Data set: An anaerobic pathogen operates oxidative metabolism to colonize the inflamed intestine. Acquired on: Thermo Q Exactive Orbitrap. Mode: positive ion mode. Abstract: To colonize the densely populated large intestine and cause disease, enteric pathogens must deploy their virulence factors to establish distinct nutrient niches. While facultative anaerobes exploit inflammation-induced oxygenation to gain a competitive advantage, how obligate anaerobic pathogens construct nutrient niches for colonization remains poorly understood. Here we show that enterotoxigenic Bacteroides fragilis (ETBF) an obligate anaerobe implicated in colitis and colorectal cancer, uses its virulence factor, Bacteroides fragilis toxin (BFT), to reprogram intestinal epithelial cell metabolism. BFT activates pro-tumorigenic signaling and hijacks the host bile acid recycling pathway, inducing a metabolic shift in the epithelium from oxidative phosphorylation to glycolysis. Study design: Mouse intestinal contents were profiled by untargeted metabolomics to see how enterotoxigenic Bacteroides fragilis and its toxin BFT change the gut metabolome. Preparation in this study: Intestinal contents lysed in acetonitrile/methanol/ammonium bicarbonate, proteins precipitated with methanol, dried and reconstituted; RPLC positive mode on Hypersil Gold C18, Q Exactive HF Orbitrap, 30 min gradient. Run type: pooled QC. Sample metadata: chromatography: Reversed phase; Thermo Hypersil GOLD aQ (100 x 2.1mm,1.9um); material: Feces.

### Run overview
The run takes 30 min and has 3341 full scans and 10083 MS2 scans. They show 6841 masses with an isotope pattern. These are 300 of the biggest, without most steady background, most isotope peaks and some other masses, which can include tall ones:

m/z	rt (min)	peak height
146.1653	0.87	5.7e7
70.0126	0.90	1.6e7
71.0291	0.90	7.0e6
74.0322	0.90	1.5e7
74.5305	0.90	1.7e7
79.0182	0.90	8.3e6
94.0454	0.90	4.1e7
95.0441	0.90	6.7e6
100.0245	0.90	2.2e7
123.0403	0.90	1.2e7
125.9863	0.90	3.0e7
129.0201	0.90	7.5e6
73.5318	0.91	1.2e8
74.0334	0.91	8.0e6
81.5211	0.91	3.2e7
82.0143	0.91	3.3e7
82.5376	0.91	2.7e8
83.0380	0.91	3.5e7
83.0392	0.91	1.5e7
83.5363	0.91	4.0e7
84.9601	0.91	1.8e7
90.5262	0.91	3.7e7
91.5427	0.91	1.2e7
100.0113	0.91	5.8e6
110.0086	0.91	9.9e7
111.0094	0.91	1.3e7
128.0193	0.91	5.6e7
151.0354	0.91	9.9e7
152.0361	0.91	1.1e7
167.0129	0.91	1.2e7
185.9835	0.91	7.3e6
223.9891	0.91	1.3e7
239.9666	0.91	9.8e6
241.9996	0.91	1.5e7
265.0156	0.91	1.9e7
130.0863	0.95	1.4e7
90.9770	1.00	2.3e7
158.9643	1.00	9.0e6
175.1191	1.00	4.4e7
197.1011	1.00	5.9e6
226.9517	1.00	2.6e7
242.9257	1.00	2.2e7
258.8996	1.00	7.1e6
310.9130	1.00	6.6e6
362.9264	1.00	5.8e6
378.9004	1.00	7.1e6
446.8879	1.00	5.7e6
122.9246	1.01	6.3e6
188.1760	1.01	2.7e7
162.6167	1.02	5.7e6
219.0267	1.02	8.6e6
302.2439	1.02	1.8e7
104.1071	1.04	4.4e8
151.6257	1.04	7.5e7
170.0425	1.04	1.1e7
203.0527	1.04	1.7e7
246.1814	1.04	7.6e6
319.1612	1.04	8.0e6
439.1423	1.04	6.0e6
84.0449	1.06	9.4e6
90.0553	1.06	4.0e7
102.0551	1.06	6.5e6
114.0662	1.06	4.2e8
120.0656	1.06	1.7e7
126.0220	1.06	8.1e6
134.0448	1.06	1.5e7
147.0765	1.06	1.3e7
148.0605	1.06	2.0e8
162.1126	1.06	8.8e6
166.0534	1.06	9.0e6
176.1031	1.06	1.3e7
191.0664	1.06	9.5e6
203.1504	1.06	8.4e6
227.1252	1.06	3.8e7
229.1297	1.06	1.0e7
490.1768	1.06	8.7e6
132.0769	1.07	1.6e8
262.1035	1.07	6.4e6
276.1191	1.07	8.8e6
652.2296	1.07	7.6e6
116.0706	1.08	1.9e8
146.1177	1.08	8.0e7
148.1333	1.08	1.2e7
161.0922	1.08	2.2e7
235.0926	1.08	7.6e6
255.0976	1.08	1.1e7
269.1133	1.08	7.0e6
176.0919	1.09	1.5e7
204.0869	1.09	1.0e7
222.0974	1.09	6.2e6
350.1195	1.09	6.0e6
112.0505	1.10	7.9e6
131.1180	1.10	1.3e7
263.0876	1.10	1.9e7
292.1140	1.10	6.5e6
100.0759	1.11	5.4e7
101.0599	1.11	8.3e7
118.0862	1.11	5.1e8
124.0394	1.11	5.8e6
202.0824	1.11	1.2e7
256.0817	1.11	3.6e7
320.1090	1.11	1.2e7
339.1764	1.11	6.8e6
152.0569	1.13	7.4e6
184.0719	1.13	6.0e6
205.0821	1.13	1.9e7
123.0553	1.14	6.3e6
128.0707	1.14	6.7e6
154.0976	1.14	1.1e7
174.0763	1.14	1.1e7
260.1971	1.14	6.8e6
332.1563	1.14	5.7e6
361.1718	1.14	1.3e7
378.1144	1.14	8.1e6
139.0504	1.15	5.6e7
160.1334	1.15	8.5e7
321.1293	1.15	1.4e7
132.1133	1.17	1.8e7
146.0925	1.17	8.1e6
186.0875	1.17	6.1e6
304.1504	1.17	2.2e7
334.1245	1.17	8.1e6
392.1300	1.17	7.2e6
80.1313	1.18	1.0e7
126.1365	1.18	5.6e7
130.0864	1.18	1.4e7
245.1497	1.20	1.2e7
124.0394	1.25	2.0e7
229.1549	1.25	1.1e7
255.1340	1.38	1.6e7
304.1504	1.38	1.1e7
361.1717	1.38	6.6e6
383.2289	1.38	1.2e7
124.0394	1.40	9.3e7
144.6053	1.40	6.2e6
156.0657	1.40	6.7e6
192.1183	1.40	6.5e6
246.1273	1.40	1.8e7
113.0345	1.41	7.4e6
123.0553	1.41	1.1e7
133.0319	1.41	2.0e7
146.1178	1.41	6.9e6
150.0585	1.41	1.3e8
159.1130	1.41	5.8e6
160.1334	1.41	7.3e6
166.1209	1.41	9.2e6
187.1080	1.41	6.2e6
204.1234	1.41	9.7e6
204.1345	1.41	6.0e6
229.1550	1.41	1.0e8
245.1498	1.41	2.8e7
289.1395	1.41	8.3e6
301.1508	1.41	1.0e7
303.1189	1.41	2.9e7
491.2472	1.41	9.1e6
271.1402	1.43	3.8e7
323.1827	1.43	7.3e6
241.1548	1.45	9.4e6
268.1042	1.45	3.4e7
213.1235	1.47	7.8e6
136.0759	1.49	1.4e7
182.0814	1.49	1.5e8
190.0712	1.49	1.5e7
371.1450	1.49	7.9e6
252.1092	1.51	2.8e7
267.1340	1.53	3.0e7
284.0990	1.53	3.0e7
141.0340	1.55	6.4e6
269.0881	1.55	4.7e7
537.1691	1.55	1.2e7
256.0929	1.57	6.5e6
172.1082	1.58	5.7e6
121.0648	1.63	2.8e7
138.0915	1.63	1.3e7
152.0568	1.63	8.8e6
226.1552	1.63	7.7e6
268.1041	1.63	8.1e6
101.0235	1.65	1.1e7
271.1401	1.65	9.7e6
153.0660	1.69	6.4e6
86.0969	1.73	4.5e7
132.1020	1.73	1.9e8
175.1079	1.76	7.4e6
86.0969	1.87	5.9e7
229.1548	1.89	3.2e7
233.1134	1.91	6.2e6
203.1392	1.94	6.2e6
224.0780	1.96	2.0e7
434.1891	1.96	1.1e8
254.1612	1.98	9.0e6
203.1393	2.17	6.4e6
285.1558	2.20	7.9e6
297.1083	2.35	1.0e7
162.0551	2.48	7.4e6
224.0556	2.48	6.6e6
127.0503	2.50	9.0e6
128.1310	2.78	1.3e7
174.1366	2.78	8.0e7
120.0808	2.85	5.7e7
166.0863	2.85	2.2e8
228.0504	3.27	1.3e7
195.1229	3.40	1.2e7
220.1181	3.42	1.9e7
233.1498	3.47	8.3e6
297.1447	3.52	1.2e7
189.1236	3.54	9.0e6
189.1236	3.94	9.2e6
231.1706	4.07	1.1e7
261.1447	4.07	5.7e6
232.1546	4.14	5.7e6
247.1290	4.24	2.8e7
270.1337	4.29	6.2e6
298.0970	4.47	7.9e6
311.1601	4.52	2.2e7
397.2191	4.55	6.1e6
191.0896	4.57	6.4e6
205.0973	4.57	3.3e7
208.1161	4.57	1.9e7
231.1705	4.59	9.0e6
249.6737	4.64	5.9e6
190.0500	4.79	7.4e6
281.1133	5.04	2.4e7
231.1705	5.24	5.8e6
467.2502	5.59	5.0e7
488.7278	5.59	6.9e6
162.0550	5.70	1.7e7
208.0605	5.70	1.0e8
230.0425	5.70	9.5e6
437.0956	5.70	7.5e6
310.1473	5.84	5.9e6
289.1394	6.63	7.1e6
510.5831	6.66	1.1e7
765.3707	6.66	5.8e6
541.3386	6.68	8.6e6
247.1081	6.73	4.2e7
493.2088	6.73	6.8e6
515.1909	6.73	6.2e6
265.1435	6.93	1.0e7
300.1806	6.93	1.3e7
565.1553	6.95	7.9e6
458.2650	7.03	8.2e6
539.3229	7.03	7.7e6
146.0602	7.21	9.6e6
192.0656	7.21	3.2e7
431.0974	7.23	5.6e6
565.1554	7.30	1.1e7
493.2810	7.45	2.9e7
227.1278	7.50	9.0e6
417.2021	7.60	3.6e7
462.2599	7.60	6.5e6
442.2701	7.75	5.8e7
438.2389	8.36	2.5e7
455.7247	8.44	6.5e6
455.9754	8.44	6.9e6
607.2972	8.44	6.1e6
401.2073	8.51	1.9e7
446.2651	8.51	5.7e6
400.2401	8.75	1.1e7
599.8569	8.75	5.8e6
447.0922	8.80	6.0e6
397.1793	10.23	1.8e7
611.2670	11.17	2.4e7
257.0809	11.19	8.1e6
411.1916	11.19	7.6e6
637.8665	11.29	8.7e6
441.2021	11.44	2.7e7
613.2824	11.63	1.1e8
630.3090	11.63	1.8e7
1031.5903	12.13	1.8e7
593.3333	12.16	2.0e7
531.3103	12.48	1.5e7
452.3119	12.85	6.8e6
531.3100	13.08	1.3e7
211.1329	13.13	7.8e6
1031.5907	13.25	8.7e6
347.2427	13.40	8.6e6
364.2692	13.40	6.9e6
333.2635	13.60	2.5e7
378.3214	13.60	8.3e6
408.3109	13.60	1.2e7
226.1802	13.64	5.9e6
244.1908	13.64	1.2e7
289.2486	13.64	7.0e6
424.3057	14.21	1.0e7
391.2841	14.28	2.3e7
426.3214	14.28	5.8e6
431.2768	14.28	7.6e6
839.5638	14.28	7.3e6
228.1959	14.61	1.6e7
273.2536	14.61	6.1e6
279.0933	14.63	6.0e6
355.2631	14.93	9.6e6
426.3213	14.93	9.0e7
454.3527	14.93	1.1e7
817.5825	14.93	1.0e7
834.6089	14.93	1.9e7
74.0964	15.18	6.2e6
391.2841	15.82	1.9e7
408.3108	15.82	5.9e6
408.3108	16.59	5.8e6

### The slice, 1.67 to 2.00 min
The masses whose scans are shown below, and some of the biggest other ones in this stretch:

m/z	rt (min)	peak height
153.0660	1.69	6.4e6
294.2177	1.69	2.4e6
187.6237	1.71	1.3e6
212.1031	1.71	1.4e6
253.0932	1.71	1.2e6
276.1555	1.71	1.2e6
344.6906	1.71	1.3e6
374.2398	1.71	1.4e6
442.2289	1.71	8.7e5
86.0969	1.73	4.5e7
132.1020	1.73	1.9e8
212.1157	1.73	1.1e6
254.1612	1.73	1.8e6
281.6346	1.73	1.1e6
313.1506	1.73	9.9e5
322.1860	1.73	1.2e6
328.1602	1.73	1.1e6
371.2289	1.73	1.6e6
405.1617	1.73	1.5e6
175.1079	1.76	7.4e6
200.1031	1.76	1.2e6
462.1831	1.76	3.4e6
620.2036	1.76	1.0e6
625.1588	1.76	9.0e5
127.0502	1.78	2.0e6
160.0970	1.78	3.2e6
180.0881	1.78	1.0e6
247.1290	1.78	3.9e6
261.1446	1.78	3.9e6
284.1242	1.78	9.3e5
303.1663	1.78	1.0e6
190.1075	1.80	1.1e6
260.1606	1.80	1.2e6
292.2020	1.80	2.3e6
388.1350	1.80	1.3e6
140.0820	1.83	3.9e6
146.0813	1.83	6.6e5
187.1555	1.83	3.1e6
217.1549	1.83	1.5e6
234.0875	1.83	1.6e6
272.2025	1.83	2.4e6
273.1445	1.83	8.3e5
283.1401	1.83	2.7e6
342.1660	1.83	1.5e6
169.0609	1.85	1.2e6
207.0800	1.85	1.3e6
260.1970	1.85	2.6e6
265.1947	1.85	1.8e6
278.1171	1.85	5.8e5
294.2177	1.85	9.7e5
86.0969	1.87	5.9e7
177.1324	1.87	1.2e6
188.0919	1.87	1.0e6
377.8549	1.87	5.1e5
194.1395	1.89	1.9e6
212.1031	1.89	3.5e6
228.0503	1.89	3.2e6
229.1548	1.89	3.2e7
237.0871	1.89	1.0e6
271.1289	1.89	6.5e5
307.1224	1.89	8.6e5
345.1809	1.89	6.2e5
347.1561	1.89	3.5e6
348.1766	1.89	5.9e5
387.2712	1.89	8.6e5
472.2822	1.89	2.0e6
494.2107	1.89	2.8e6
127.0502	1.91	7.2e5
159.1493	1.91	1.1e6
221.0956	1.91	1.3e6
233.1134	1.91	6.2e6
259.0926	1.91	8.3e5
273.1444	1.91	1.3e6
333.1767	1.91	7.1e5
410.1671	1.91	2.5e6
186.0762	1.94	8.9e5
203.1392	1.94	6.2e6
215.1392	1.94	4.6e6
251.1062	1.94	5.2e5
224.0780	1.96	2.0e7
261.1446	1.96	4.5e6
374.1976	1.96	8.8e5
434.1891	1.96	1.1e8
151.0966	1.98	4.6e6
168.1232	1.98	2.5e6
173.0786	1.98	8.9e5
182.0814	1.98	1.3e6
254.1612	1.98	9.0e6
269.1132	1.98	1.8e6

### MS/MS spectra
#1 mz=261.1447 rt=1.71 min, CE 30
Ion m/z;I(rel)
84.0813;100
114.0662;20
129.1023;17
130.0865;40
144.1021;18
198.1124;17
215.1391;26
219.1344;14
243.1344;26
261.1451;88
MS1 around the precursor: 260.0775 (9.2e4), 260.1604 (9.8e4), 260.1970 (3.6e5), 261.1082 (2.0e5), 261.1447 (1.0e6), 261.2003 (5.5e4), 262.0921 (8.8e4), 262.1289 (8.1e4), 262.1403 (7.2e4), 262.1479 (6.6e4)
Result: C11H21N2O5+; most likely C11H20N2O5 as [M+H]+. No structure assigned.
Candidates for C11H20N2O5 [M+H]+, with the chance of each: 6-amino-2-(4-carboxybutanoylamino)hexanoic acid, NCCCCC(NC(=O)CCCC(=O)O)C(=O)O (0.20) | 2-amino-6-(4-carboxybutanoylamino)hexanoic acid, NC(CCCCNC(=O)CCCC(=O)O)C(=O)O (0.06) | something else (0.74)
Annotated peaks: m/z 84.0813 C5H10N+ | m/z 129.1023 C6H13N2O+ | m/z 130.0865 C6H12NO2+ | m/z 144.1021 C7H14NO2+ | m/z 198.1124 C10H16NO3+ loss of CH5NO2 | m/z 215.1391 C10H19N2O3+ loss of CH2O2 | m/z 219.1344 C9H19N2O4+ loss of C2H2O | m/z 243.1344 C11H19N2O4+ loss of H2O | m/z 261.1451 precursor

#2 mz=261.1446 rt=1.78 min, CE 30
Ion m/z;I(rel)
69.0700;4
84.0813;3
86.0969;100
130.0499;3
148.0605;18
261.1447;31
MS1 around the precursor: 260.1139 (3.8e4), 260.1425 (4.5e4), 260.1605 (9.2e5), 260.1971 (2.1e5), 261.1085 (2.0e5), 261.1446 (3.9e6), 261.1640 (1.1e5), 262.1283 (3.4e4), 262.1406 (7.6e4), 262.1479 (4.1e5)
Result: C11H20N2O5, seen as [M+H]+. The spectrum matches Leu-Glu, CC(C)CC(N)C(=O)NC(CCC(=O)O)C(=O)O (MSI level 2). Could also be Isoleucylglutamate (CCC(C)C(N)C(=O)NC(CCC(=O)O)C(=O)O).
Annotated peaks: m/z 69.0700 C5H9+ | m/z 84.0813 C5H10N+ | m/z 86.0969 C5H12N+ | m/z 130.0499 C5H8NO3+ | m/z 148.0605 C5H10NO4+ | m/z 261.1447 precursor

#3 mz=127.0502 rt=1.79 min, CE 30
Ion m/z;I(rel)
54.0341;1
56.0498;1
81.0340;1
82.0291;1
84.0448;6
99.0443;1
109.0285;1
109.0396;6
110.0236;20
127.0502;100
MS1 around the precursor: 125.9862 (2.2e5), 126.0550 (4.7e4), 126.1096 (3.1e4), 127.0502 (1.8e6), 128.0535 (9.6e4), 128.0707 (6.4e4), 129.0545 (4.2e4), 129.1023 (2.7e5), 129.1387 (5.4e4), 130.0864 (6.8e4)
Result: C5H6N2O2, seen as [M+H]+. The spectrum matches Thymine, Cc1cnc(O)nc1O (MSI level 2).
Annotated peaks: m/z 54.0341 C3H4N+ loss of C2H3NO2 | m/z 56.0498 C3H6N+ loss of C2HNO2 | m/z 82.0291 C4H4NO+ loss of CH3NO | m/z 84.0448 C4H6NO+ loss of HNCO | m/z 109.0396 C5H5N2O+ loss of H2O | m/z 110.0236 C5H4NO2+ loss of NH3 | m/z 127.0502 precursor

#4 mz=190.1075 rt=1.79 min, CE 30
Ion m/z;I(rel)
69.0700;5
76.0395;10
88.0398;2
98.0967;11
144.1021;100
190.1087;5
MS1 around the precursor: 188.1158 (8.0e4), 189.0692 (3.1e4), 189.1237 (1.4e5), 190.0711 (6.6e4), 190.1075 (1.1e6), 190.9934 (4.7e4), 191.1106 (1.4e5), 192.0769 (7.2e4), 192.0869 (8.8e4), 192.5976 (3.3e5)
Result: Ion formula C8H16NO4+; adduct and structure open.
Annotated peaks: m/z 69.0700 C5H9+ | m/z 76.0395 C2H6NO2+ | m/z 98.0967 C6H12N+ loss of C2H4O4 | m/z 144.1021 C7H14NO2+ loss of CH2O2 | m/z 190.1087 precursor

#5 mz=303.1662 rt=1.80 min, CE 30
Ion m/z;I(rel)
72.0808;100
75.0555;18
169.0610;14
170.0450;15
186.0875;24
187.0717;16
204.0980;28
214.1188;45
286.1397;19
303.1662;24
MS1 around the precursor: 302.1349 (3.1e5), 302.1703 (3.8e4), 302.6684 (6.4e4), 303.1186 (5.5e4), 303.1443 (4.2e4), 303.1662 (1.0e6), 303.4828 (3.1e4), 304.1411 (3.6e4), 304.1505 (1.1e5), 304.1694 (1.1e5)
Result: C12H23N4O5+; most likely C12H22N4O5 as [M+H]+. No structure assigned.
Candidates for C12H22N4O5 [M+H]+, with the chance of each: Val-Asn-Ala, CC(NC(=O)C(CC(N)=O)NC(=O)C(N)C(C)C)C(=O)O (0.10) | something else (0.90)
Annotated peaks: m/z 72.0808 C4H10N+ | m/z 75.0555 C2H7N2O+ | m/z 169.0610 C7H9N2O3+ | m/z 170.0450 C7H8NO4+ | m/z 186.0875 C7H12N3O3+ | m/z 187.0717 C7H11N2O4+ | m/z 204.0980 C7H14N3O4+ loss of C5H9NO | m/z 214.1188 C9H16N3O3+ loss of C3H7NO2 | m/z 286.1397 C12H20N3O5+ loss of NH3 | m/z 303.1662 precursor

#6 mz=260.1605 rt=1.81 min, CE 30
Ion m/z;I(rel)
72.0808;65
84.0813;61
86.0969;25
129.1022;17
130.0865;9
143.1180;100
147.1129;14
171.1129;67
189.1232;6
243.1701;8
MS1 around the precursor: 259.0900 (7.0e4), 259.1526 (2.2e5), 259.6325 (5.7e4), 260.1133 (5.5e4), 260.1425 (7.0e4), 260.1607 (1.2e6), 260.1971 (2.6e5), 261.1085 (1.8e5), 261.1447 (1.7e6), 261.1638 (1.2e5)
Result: C11H22N3O4+; most likely C11H21N3O4 as [M+H]+. No structure assigned.
Annotated peaks: m/z 72.0808 C4H10N+ | m/z 84.0813 C5H10N+ | m/z 86.0969 C5H12N+ | m/z 129.1022 C6H13N2O+ | m/z 130.0865 C6H12NO2+ | m/z 143.1180 C7H15N2O+ | m/z 147.1129 C6H15N2O2+ | m/z 171.1129 C8H15N2O2+ loss of C3H7NO2 | m/z 189.1232 C8H17N2O3+ loss of C3H5NO

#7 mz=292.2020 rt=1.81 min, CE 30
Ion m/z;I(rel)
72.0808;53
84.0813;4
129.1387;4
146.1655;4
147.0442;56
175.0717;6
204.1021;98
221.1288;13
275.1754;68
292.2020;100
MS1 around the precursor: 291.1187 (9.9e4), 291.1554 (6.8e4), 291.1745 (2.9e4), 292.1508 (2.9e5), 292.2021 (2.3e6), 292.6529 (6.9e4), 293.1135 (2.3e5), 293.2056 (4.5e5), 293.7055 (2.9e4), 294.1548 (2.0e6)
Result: Ion formula C16H26N3O2+; adduct and structure open. May be an in-source fragment.
Annotated peaks: m/z 72.0808 C4H10N+ | m/z 84.0813 C5H10N+ | m/z 129.1387 C7H17N2+ | m/z 146.1655 C7H20N3+ | m/z 147.0442 C9H7O2+ | m/z 204.1021 C12H14NO2+ loss of C4H12N2 | m/z 221.1288 C12H17N2O2+ loss of C4H9N | m/z 275.1754 C16H23N2O2+ loss of NH3 | m/z 292.2020 precursor

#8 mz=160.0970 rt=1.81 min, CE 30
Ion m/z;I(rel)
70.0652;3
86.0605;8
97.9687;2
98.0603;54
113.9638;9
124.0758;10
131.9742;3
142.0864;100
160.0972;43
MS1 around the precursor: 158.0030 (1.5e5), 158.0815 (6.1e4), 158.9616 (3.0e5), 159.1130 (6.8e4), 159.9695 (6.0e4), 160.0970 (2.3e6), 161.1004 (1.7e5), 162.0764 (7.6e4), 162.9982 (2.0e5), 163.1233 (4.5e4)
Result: C7H14NO3+; most likely C7H13NO3 as [M+H]+. No structure assigned. Likely class: Pyrrolidines.
Candidates for C7H13NO3 [M+H]+, with the chance of each: 1-(2,3-dihydroxypropyl)pyrrolidin-2-one, O=C1CCCN1CC(O)CO (in silico) (0.17) | something else (0.83)
Annotated peaks: m/z 86.0605 C4H8NO+ loss of C3H6O2 | m/z 98.0603 C5H8NO+ loss of C2H6O2 | m/z 124.0758 C7H10NO+ loss of 2 H2O | m/z 142.0864 C7H12NO2+ loss of H2O | m/z 160.0972 precursor

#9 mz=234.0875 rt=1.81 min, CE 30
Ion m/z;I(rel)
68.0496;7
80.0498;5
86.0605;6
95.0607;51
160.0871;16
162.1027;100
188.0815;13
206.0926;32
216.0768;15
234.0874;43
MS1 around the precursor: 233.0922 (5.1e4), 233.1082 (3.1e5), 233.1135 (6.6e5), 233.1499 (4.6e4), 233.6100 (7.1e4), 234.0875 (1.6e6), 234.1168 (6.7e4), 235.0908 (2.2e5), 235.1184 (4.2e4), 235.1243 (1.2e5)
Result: C11H12N3O3+; most likely C11H11N3O3 as [M+H]+. No structure assigned.
Candidates for C11H11N3O3 [M+H]+, with the chance of each: O=Cc1cccn1C(Cc1cnc[nH]1)C(=O)O (in silico) (0.19) | something else (0.81)
Annotated peaks: m/z 68.0496 C4H6N+ | m/z 80.0498 C5H6N+ | m/z 86.0605 C4H8NO+ | m/z 95.0607 C5H7N2+ | m/z 160.0871 C9H10N3+ loss of C2H2O3 | m/z 162.1027 C9H12N3+ loss of C2O3 | m/z 188.0815 C10H10N3O+ loss of CH2O2 | m/z 206.0926 C10H12N3O2+ loss of CO | m/z 216.0768 C11H10N3O2+ loss of H2O | m/z 234.0874 precursor

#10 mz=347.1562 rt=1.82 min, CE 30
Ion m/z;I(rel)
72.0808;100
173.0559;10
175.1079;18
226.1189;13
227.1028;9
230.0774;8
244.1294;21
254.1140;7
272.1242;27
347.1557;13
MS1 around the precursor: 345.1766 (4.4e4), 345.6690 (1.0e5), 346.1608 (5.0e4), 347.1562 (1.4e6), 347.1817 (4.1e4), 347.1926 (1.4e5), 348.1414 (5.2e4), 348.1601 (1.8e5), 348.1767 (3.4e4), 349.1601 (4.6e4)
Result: C13H23N4O7+; most likely C13H22N4O7 as [M+H]+. No structure assigned.
Annotated peaks: m/z 72.0808 C4H10N+ | m/z 173.0559 C6H9N2O4+ | m/z 175.1079 C7H15N2O3+ | m/z 226.1189 C10H16N3O3+ | m/z 227.1028 C10H15N2O4+ | m/z 230.0774 C8H12N3O5+ | m/z 244.1294 C10H18N3O4+ | m/z 254.1140 C11H16N3O4+ loss of C2H7NO3 | m/z 272.1242 C11H18N3O5+ loss of C2H5NO2 | m/z 347.1557 precursor

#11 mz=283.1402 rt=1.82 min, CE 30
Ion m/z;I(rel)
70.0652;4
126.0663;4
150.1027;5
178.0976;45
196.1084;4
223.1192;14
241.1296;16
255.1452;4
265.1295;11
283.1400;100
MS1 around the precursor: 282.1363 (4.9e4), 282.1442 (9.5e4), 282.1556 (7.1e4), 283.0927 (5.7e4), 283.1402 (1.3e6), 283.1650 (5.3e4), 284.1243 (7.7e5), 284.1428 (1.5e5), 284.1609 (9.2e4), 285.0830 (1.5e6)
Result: C12H19N4O4+; most likely C12H18N4O4 as [M+H]+. No structure assigned.
Annotated peaks: m/z 70.0652 C4H8N+ | m/z 126.0663 C5H8N3O+ | m/z 150.1027 C8H12N3+ | m/z 178.0976 C9H12N3O+ | m/z 196.1084 C9H14N3O2+ loss of C3H5NO2 | m/z 223.1192 C10H15N4O2+ loss of C2H4O2 | m/z 241.1296 C10H17N4O3+ loss of C2H2O | m/z 255.1452 C11H19N4O3+ loss of CO | m/z 265.1295 C12H17N4O3+ loss of H2O | m/z 283.1400 precursor

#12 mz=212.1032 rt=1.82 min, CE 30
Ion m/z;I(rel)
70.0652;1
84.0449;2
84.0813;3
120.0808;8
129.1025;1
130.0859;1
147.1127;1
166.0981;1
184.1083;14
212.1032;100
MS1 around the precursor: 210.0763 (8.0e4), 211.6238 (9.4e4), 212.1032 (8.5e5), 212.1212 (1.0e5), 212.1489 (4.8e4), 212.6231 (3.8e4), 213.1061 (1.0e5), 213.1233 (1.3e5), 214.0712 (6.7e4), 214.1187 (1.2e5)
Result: Ion formula C9H14N3O3+; adduct and structure open.
Annotated peaks: m/z 70.0652 C4H8N+ | m/z 84.0449 C4H6NO+ | m/z 84.0813 C5H10N+ | m/z 120.0808 C8H10N+ loss of CH4N2O3 | m/z 129.1025 C6H13N2O+ loss of C3HNO2 | m/z 130.0859 C6H12NO2+ loss of C3H2N2O | m/z 166.0981 C8H12N3O+ loss of CH2O2 | m/z 184.1083 C8H14N3O2+ loss of CO | m/z 212.1032 precursor

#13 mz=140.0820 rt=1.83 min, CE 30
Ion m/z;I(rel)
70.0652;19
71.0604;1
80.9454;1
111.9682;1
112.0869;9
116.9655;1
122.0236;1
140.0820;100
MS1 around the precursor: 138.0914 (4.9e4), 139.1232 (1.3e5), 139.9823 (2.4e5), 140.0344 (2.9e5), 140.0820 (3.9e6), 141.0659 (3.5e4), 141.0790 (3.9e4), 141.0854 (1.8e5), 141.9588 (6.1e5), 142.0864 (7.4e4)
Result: C6H10N3O+; most likely C6H9N3O as [M+H]+. No structure assigned.
Annotated peaks: m/z 70.0652 C4H8N+ loss of C2H2N2O | m/z 71.0604 C3H7N2+ loss of C3H3NO | m/z 112.0869 C5H10N3+ loss of CO | m/z 140.0820 precursor

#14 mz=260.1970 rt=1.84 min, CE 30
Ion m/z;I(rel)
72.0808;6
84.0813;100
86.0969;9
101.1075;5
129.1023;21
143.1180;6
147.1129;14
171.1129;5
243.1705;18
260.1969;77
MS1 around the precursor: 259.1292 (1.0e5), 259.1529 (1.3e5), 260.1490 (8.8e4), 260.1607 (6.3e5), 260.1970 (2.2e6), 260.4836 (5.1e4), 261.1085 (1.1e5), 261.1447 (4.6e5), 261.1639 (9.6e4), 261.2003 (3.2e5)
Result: Level 2: H-Lys-Leu-OH | C12H25N3O3 | [M+H]+ | CC(C)CC(NC(=O)C(N)CCCCN)C(=O)O Ambiguous: Lysyl-Isoleucine (CCC(C)C(NC(=O)C(N)CCCCN)C(=O)O) fits too.
Annotated peaks: m/z 84.0813 C5H10N+ | m/z 86.0969 C5H12N+ | m/z 101.1075 C5H13N2+ | m/z 129.1023 C6H13N2O+ | m/z 147.1129 C6H15N2O2+ | m/z 243.1705 C12H23N2O3+ loss of NH3 | m/z 260.1969 precursor

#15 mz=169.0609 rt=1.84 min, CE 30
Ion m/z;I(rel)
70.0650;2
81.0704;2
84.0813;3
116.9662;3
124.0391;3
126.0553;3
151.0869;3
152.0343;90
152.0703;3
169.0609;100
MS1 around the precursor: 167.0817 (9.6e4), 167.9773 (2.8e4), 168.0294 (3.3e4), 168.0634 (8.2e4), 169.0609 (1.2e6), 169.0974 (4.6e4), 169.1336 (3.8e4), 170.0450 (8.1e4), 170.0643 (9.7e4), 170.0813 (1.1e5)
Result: Ion formula C7H9N2O3+; adduct and structure open.
Annotated peaks: m/z 152.0343 C7H6NO3+ loss of NH3 | m/z 169.0609 precursor

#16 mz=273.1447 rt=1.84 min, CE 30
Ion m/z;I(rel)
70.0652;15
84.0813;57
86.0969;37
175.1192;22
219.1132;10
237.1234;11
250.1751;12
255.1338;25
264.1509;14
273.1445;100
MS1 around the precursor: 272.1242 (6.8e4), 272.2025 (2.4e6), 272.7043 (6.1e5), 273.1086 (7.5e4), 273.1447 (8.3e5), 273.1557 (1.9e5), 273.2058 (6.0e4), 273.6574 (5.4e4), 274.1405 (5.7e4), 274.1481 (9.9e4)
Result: C12H21N2O5+; most likely C12H20N2O5 as [M+H]+. No structure assigned. A better scan would help confirm this. The spectrum may be mixed.
Annotated peaks: m/z 70.0652 C4H8N+ | m/z 84.0813 C5H10N+ | m/z 86.0969 C5H12N+ | m/z 219.1132 C12H15N2O2+ loss of 3 H2O | m/z 237.1234 C12H17N2O3+ loss of 2 H2O | m/z 255.1338 C12H19N2O4+ loss of H2O | m/z 273.1445 precursor

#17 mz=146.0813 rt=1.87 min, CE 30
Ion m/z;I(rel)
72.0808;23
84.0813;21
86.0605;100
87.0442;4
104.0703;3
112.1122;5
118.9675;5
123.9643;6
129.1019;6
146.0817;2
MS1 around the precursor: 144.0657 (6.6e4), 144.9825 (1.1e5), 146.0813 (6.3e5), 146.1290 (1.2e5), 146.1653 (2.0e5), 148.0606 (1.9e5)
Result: Ion formula C6H12NO3+; adduct and structure open.
Annotated peaks: m/z 72.0808 C4H10N+ loss of C2H2O3 | m/z 84.0813 C5H10N+ loss of CH2O3 | m/z 86.0605 C4H8NO+ loss of C2H4O2 | m/z 87.0442 C4H7O2+ loss of C2H5NO | m/z 146.0817 precursor

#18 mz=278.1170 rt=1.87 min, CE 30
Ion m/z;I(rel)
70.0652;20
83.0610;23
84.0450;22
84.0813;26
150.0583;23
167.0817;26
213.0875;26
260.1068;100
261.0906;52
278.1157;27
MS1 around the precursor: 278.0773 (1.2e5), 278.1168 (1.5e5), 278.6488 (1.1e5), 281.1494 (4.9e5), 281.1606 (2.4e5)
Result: C10H20N3O4S+; most likely C10H19N3O4S as [M+H]+. No structure assigned.
Annotated peaks: m/z 70.0652 C4H8N+ | m/z 83.0610 C4H7N2+ | m/z 84.0450 C4H6NO+ | m/z 84.0813 C5H10N+ | m/z 150.0583 C5H12NO2S+ | m/z 167.0817 C8H11N2O2+ | m/z 213.0875 C9H13N2O4+ | m/z 260.1068 C10H18N3O3S+ loss of H2O | m/z 261.0906 C10H17N2O4S+ loss of NH3 | m/z 278.1157 precursor

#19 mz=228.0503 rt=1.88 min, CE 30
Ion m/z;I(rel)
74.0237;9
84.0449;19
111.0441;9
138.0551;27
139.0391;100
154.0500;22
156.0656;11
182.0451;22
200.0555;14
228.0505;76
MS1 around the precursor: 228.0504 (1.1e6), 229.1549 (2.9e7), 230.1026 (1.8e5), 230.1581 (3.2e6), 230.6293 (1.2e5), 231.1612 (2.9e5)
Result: Ion formula C9H10NO6+; adduct and structure open.
Annotated peaks: m/z 74.0237 C2H4NO2+ | m/z 84.0449 C4H6NO+ | m/z 111.0441 C6H7O2+ | m/z 138.0551 C7H8NO2+ loss of C2H2O4 | m/z 139.0391 C7H7O3+ loss of C2H3NO3 | m/z 154.0500 C7H8NO3+ loss of C2H2O3 | m/z 156.0656 C7H10NO3+ loss of C2O3 | m/z 182.0451 C8H8NO4+ loss of CH2O2 | m/z 200.0555 C8H10NO5+ loss of CO | m/z 228.0505 precursor

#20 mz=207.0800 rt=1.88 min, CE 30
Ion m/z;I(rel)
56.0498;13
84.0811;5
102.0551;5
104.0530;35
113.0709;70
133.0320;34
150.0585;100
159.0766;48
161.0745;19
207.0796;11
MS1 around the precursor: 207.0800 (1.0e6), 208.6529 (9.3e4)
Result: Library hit: Glycyl-dl-methionine; C7H14N2O3S; [M+H]+; CSCCC(NC(=O)CN)C(=O)O.
Annotated peaks: m/z 56.0498 C3H6N+ | m/z 84.0811 C5H10N+ | m/z 102.0551 C4H8NO2+ | m/z 104.0530 C4H10NS+ | m/z 113.0709 C5H9N2O+ loss of C2H6O2S | m/z 133.0320 C5H9O2S+ loss of C2H6N2O | m/z 150.0585 C5H12NO2S+ loss of C2H3NO | m/z 159.0766 C6H11N2O3+ loss of CH4S | m/z 161.0745 C6H13N2OS+ loss of CH2O2 | m/z 207.0796 precursor

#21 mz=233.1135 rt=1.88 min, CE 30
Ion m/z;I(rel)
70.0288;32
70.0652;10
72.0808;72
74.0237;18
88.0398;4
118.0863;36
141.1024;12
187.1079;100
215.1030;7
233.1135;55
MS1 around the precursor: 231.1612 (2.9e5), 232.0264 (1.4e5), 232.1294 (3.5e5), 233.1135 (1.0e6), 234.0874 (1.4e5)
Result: C9H17N2O5+; most likely C9H16N2O5 as [M+H]+. No structure assigned.
Candidates for C9H16N2O5 [M+H]+, with the chance of each: CC(C)C(NC(=O)CC(N)C(=O)O)C(=O)O (0.46) | Aspartyl-Valine, CC(C)C(NC(=O)C(N)CC(=O)O)C(=O)O (0.17) | something else (0.37)
Annotated peaks: m/z 70.0288 C3H4NO+ | m/z 70.0652 C4H8N+ | m/z 72.0808 C4H10N+ | m/z 74.0237 C2H4NO2+ | m/z 88.0398 C3H6NO2+ | m/z 118.0863 C5H12NO2+ | m/z 141.1024 C7H13N2O+ loss of C2H4O4 | m/z 187.1079 C8H15N2O3+ loss of CH2O2 | m/z 215.1030 C9H15N2O4+ loss of H2O | m/z 233.1135 precursor

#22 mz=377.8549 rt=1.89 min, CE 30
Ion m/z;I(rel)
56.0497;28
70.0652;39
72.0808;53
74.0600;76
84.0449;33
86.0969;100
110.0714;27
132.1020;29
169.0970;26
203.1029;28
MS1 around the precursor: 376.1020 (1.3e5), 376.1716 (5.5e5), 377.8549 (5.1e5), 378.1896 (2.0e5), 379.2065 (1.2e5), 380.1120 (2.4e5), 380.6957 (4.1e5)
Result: Low-mass fragments fit 169.0970 C8H13N2O2+, 132.1020 C6H14NO2+, 110.0714 C5H8N3+, 86.0969 C5H12N+, 84.0449 C4H6NO+, 74.0600 C3H8NO+, 72.0808 C4H10N+, 70.0652 C4H8N+, 56.0497 C3H6N+. No formula scored well. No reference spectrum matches.

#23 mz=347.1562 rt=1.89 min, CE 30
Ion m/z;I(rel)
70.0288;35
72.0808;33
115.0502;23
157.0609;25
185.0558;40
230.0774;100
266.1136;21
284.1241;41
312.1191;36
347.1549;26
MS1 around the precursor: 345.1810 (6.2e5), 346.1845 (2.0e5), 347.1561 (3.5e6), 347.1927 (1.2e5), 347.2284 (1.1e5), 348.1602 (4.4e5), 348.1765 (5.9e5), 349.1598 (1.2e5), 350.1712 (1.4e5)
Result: C13H23N4O7+; most likely C13H22N4O7 as [M+H]+. No structure assigned.
Annotated peaks: m/z 70.0288 C3H4NO+ | m/z 72.0808 C4H10N+ | m/z 115.0502 C4H7N2O2+ | m/z 157.0609 C6H9N2O3+ | m/z 185.0558 C7H9N2O4+ | m/z 230.0774 C8H12N3O5+ | m/z 266.1136 C12H16N3O4+ | m/z 284.1241 C12H18N3O5+ loss of CH5NO2 | m/z 312.1191 C13H18N3O6+ loss of H2O + NH3 | m/z 347.1549 precursor

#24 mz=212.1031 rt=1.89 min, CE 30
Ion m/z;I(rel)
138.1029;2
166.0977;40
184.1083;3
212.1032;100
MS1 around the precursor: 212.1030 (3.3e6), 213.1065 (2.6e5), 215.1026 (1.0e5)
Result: C9H14N3O3+; most likely C9H13N3O3 as [M+H]+. No structure assigned.
Annotated peaks: m/z 138.1029 C7H12N3+ loss of C2H2O3 | m/z 166.0977 C8H12N3O+ loss of CH2O2 | m/z 184.1083 C8H14N3O2+ loss of CO | m/z 212.1032 precursor

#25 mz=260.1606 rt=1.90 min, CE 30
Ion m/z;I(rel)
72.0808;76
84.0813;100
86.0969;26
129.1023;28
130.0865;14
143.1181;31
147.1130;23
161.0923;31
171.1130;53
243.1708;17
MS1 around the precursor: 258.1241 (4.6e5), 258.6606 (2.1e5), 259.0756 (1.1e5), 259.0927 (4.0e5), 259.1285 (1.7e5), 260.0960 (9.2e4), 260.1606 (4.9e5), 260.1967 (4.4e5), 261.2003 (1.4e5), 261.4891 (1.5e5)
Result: C11H22N3O4+; most likely C11H21N3O4 as [M+H]+. No structure assigned.
Annotated peaks: m/z 72.0808 C4H10N+ | m/z 84.0813 C5H10N+ | m/z 86.0969 C5H12N+ | m/z 129.1023 C6H13N2O+ | m/z 130.0865 C6H12NO2+ | m/z 143.1181 C7H15N2O+ | m/z 147.1130 C6H15N2O2+ | m/z 161.0923 C6H13N2O3+ loss of C5H9NO | m/z 171.1130 C8H15N2O2+ loss of C3H7NO2

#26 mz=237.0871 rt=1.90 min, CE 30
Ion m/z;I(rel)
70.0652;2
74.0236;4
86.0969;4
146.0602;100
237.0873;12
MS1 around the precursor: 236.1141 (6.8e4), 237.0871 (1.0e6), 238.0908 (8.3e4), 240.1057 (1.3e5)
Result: Ion formula C11H13N2O4+; adduct and structure open.
Candidates for C11H12N2O4 [M+H]+, with the chance of each: 3-(3-hydroxy-2-oxo-2,3-dihydro-1H-indol-3-yl)-alanine, NC(CC1(O)C(=O)Nc2ccccc21)C(=O)O (0.34) | O=C(O)C(Cc1c[nH]c2ccc(O)cc12)NO (0.06) | Formylkynurenine, NC(CC(=O)c1ccccc1NC=O)C(=O)O (0.04) | something else (0.56)
Annotated peaks: m/z 74.0236 C2H4NO2+ | m/z 146.0602 C9H8NO+ loss of C2H5NO3 | m/z 237.0873 precursor

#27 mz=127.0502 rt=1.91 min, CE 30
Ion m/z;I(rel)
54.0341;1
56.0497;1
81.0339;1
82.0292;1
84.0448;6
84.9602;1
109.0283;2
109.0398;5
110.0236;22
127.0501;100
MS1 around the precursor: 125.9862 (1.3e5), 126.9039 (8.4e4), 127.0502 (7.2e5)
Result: Level 2: Thymine | C5H6N2O2 | [M+H]+ | Cc1cnc(O)nc1O.
Annotated peaks: m/z 54.0341 C3H4N+ loss of C2H3NO2 | m/z 56.0497 C3H6N+ loss of C2HNO2 | m/z 82.0292 C4H4NO+ loss of CH3NO | m/z 84.0448 C4H6NO+ loss of HNCO | m/z 109.0398 C5H5N2O+ loss of H2O | m/z 110.0236 C5H4NO2+ loss of NH3 | m/z 127.0501 precursor

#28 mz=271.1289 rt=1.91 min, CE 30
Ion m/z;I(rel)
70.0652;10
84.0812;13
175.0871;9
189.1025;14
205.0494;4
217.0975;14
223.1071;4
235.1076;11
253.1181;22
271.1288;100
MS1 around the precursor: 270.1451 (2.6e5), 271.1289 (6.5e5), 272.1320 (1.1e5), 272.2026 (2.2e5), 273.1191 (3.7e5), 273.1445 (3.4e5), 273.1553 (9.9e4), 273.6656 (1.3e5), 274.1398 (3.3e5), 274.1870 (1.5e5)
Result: C12H19N2O5+; most likely C12H18N2O5 as [M+H]+. No structure assigned.
Candidates for C12H18N2O5 [M+H]+, with the chance of each: OCC(O)C=Cc1cnc(CC(O)C(O)CO)cn1 (0.27) | something else (0.73)
Annotated peaks: m/z 70.0652 C4H8N+ | m/z 84.0812 C5H10N+ | m/z 175.0871 C10H11N2O+ | m/z 189.1025 C11H13N2O+ | m/z 217.0975 C12H13N2O2+ loss of 3 H2O | m/z 223.1071 C11H15N2O3+ loss of CH4O2 | m/z 235.1076 C12H15N2O3+ loss of 2 H2O | m/z 253.1181 C12H17N2O4+ loss of H2O | m/z 271.1288 precursor

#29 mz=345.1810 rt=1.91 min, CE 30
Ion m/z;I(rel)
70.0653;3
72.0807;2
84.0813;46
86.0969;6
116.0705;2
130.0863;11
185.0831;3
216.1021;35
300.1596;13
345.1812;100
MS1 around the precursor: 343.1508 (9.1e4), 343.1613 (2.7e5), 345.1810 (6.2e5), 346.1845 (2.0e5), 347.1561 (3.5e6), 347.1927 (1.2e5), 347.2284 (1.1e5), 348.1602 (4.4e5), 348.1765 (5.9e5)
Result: Ion formula C19H25N2O4+; adduct and structure open.
Annotated peaks: m/z 70.0653 C4H8N+ | m/z 72.0807 C4H10N+ | m/z 84.0813 C5H10N+ | m/z 86.0969 C5H12N+ | m/z 116.0705 C5H10NO2+ | m/z 130.0863 C6H12NO2+ | m/z 216.1021 C13H14NO2+ | m/z 300.1596 C18H22NO3+ loss of CH3NO | m/z 345.1812 precursor

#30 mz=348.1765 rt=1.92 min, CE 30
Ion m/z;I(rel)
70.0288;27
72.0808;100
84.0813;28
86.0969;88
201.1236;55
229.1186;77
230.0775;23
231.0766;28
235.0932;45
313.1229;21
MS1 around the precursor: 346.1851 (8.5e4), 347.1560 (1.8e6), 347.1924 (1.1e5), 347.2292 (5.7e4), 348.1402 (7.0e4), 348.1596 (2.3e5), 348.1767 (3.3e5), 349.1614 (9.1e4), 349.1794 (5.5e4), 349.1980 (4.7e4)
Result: Tentative composition C14H26N3O7+.
Annotated peaks: m/z 70.0288 C3H4NO+ | m/z 72.0808 C4H10N+ | m/z 84.0813 C5H10N+ | m/z 86.0969 C5H12N+ | m/z 201.1236 C9H17N2O3+ | m/z 229.1186 C10H17N2O4+ | m/z 230.0775 C8H12N3O5+ | m/z 231.0766 C12H11N2O3+ | m/z 235.0932 C8H15N2O6+

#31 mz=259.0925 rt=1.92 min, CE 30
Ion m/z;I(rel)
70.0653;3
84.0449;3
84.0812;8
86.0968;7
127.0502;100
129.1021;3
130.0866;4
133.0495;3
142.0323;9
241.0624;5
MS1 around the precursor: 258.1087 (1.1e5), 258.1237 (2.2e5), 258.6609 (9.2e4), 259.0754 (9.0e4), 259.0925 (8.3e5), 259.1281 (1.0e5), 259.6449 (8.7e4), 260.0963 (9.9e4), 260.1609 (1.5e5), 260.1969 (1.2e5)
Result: [M+H]+ of C10H14N2O6. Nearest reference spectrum 5-Methyluridine, C1(CO)OC(n2cc(C)c(O)nc2=O)C(O)C1O; the fit is partial, so an isomer is as likely.
Annotated peaks: m/z 127.0502 C5H7N2O2+ | m/z 133.0495 C5H9O4+

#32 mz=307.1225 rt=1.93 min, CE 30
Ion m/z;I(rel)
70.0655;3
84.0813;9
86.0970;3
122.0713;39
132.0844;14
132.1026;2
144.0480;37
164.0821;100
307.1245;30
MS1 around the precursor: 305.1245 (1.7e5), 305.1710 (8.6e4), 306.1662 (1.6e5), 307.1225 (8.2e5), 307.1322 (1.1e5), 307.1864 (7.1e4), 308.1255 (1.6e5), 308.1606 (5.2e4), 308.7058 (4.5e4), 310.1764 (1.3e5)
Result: C14H19N4O2S+; most likely C14H19N4O2S as [M]+. No structure assigned.
Candidates for C14H19N4O2S [M]+, with the chance of each: CC(=O)OCCc1sc[n+](Cc2cnc(C)nc2N)c1C (0.23) | CC(=O)Nc1nc(C)ncc1C[n+]1csc(CCO)c1C (in silico) (0.13) | CC(=O)Nc1ccc(C[n+]2csc(CCO)c2C)c(N)n1 (0.04) | something else (0.60)
Annotated peaks: m/z 84.0813 C5H10N+ | m/z 122.0713 C6H8N3+ | m/z 132.0844 C6H14NS+ | m/z 144.0480 C6H10NOS+ | m/z 164.0821 C8H10N3O+ | m/z 307.1245 precursor

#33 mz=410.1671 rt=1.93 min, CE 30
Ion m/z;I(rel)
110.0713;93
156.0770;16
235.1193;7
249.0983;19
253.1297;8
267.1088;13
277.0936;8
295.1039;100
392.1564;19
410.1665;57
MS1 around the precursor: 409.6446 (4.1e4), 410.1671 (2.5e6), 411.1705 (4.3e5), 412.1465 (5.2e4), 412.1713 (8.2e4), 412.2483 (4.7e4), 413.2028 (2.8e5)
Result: C17H24N5O7+; most likely C17H23N5O7 as [M+H]+. No structure assigned.
Candidates for C17H23N5O7 [M+H]+, with the chance of each: CC(=O)NC(CC(=O)O)C(=O)NC(Cc1cnc[nH]1)C(=O)N1CCCC1C(=O)O (in silico) (0.22) | something else (0.78)
Annotated peaks: m/z 110.0713 C5H8N3+ | m/z 156.0770 C6H10N3O2+ | m/z 235.1193 C11H15N4O2+ | m/z 249.0983 C11H13N4O3+ | m/z 253.1297 C11H17N4O3+ | m/z 267.1088 C11H15N4O4+ | m/z 277.0936 C12H13N4O4+ | m/z 295.1039 C12H15N4O5+ | m/z 392.1564 C17H22N5O6+ loss of H2O | m/z 410.1665 precursor

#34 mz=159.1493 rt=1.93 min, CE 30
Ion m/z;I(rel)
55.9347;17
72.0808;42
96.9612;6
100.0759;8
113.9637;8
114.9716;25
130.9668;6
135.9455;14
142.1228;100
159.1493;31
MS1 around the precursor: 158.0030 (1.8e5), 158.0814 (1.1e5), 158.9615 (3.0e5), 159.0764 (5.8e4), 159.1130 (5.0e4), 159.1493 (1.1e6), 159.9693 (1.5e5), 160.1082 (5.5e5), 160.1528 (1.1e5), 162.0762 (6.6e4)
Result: C8H19N2O+; most likely C8H18N2O as [M+H]+. No structure assigned.
Annotated peaks: m/z 72.0808 C4H10N+ loss of C4H9NO | m/z 100.0759 C5H10NO+ loss of C3H9N | m/z 142.1228 C8H16NO+ loss of NH3 | m/z 159.1493 precursor

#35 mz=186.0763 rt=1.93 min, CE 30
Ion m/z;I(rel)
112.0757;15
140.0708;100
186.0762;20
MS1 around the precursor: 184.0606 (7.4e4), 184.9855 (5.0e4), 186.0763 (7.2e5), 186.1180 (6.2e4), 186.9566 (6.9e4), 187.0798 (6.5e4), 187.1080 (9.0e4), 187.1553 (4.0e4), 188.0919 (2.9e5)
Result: C8H12NO4+; most likely C8H11NO4 as [M+H]+. No structure assigned.
Candidates for C8H11NO4 [M+H]+, with the chance of each: CC(=O)CN1C(=O)CCC1C(=O)O (in silico) (0.09) | 1-(2-oxopropanoyl)pyrrolidine-2-carboxylic acid, CC(=O)C(=O)N1CCCC1C(=O)O (0.05) | something else (0.86)
Annotated peaks: m/z 112.0757 C6H10NO+ loss of C2H2O3 | m/z 140.0708 C7H10NO2+ loss of CH2O2 | m/z 186.0762 precursor

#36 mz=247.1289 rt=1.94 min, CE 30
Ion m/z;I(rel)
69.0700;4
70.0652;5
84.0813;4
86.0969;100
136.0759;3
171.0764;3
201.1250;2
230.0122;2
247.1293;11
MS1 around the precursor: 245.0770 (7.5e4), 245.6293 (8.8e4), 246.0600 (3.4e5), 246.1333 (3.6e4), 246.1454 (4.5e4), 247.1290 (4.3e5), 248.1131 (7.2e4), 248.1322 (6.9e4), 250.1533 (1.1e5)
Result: C10H19N2O5+; most likely C10H18N2O5 as [M+H]+. No structure assigned. Likely class: Carboxylic acids and derivatives.
Candidates for C10H18N2O5 [M+H]+, with the chance of each: Ile-Asp, CCC(C)C(N)C(=O)NC(CC(=O)O)C(=O)O (0.46) | Leu-Asp, CC(C)CC(N)C(=O)NC(CC(=O)O)C(=O)O (0.06) | something else (0.48)
Annotated peaks: m/z 70.0652 C4H8N+ | m/z 86.0969 C5H12N+ | m/z 247.1293 precursor

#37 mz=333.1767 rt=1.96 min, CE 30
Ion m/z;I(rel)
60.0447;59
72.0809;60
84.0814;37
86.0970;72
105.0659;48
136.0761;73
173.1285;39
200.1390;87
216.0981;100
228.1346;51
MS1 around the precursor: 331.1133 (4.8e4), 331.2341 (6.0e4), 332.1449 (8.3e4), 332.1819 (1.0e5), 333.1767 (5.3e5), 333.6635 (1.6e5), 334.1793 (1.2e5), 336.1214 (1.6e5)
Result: C13H25N4O6+; most likely C13H24N4O6 as [M+H]+. No structure assigned.
Annotated peaks: m/z 60.0447 C2H6NO+ | m/z 72.0809 C4H10N+ | m/z 84.0814 C5H10N+ | m/z 86.0970 C5H12N+ | m/z 105.0659 C3H9N2O2+ | m/z 136.0761 C8H10NO+ | m/z 173.1285 C8H17N2O2+ | m/z 200.1390 C9H18N3O2+ | m/z 216.0981 C8H14N3O4+ | m/z 228.1346 C10H18N3O3+

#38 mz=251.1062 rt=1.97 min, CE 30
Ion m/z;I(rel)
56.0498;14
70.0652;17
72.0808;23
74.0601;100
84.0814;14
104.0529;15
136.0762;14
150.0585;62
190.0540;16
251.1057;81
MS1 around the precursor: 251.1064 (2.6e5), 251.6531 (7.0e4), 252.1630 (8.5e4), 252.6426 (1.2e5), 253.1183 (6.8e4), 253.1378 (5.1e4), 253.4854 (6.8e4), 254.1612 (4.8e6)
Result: Formula C9H18N2O4S, ion [M+H]+. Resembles Thr-Met (CSCCC(NC(=O)C(N)C(C)O)C(=O)O) but not peak for peak; possibly an isomer.
Annotated peaks: m/z 56.0498 C3H6N+ | m/z 70.0652 C4H8N+ | m/z 72.0808 C4H10N+ | m/z 74.0601 C3H8NO+ | m/z 84.0814 C5H10N+ | m/z 104.0529 C4H10NS+ | m/z 136.0762 C8H10NO+ | m/z 150.0585 C5H12NO2S+ | m/z 190.0540 C7H12NO3S+ loss of C2H7NO | m/z 251.1057 precursor

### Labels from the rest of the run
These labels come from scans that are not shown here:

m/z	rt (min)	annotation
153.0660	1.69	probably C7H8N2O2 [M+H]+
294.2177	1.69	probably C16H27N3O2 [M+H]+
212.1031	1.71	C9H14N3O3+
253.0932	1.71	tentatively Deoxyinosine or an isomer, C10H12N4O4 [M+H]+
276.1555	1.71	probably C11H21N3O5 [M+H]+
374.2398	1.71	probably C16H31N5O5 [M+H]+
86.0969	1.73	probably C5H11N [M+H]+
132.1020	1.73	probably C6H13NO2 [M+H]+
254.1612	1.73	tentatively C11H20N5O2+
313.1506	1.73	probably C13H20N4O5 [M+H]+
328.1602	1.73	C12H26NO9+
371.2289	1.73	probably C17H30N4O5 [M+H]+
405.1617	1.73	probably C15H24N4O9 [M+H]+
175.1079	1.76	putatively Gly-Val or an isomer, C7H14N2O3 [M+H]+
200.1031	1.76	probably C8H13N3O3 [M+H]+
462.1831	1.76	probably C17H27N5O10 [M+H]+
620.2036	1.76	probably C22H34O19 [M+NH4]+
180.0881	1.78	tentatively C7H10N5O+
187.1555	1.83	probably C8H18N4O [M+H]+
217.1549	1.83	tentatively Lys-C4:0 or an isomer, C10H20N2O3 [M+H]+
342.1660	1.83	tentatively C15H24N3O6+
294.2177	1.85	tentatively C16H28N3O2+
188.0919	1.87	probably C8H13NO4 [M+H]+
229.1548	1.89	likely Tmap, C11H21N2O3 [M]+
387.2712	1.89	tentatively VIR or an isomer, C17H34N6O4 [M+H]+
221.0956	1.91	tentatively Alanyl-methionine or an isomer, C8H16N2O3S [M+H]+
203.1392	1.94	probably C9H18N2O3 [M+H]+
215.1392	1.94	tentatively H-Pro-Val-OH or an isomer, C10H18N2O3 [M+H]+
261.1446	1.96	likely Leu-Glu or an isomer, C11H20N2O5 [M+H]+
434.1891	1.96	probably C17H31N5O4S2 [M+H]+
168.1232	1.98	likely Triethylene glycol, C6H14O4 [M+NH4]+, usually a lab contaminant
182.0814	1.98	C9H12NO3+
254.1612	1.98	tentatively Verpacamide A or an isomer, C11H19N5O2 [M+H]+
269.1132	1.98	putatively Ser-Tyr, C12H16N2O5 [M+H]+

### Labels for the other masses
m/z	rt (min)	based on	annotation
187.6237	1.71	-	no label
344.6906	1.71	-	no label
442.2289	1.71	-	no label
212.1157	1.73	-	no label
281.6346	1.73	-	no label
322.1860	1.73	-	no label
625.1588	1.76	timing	probably [M+Na]+ of the molecule that gives 620.2036 (C22H34O19)
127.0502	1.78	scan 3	putatively Thymine, C5H6N2O2 [M+H]+
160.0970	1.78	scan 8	probably C7H13NO3 [M+H]+
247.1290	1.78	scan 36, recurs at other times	probably C10H18N2O5 [M+H]+ (perhaps background, or a peak's tail)
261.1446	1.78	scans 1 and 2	putatively Leu-Glu or an isomer, C11H20N2O5 [M+H]+
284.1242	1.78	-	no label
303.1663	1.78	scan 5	probably C12H22N4O5 [M+H]+
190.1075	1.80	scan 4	C8H16NO4+
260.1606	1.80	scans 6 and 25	probably C11H21N3O4 [M+H]+
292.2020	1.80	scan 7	C16H26N3O2+
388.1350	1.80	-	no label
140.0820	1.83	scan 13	probably C6H9N3O [M+H]+
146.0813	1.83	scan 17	C6H12NO3+
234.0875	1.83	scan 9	probably C11H11N3O3 [M+H]+
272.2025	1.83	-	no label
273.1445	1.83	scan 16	probably C12H20N2O5 [M+H]+ (the spectrum may be mixed)
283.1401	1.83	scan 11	probably C12H18N4O4 [M+H]+
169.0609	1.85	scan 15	C7H9N2O3+
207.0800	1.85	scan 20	putatively Glycyl-dl-methionine, C7H14N2O3S [M+H]+
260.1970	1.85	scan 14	putatively H-Lys-Leu-OH or an isomer, C12H25N3O3 [M+H]+
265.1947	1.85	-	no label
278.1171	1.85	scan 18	probably C10H19N3O4S [M+H]+
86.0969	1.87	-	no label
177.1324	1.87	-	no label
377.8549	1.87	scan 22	no label
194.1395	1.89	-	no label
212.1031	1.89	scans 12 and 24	probably C9H13N3O3 [M+H]+
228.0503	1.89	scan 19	C9H10NO6+
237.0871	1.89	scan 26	C11H13N2O4+
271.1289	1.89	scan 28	probably C12H18N2O5 [M+H]+
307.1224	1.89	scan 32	probably C14H19N4O2S [M]+
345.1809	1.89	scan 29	C19H25N2O4+
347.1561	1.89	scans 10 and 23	probably C13H22N4O7 [M+H]+
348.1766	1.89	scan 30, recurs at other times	tentatively C14H26N3O7+ (perhaps background, or a peak's tail)
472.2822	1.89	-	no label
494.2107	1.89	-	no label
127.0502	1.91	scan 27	putatively Thymine, C5H6N2O2 [M+H]+
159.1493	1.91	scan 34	probably C8H18N2O [M+H]+
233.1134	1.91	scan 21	probably C9H16N2O5 [M+H]+
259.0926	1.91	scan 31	tentatively 5-Methyluridine or an isomer, C10H14N2O6 [M+H]+
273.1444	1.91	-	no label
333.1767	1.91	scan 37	probably C13H24N4O6 [M+H]+
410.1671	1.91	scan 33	probably C17H23N5O7 [M+H]+
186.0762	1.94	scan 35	probably C8H11NO4 [M+H]+
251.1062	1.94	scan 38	tentatively Thr-Met or an isomer, C9H18N2O4S [M+H]+
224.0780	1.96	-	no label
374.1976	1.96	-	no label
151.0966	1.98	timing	probably [M+H]+ of the molecule that gives 168.1232 (likely Triethylene glycol), usually a lab contaminant
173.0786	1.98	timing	probably [M+Na]+ of the molecule that gives 168.1232 (likely Triethylene glycol), usually a lab contaminant

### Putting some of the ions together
- At 1.76 min, 2 masses probably come from one molecule, C22H34O19: 620.2036 [M+NH4]+ and 625.1588 [M+Na]+.
- At 1.98 min, 3 masses probably come from one molecule, likely Triethylene glycol (C6H14O4), usually a lab contaminant: 168.1232 [M+NH4]+, 151.0966 [M+H]+ and 173.0786 [M+Na]+.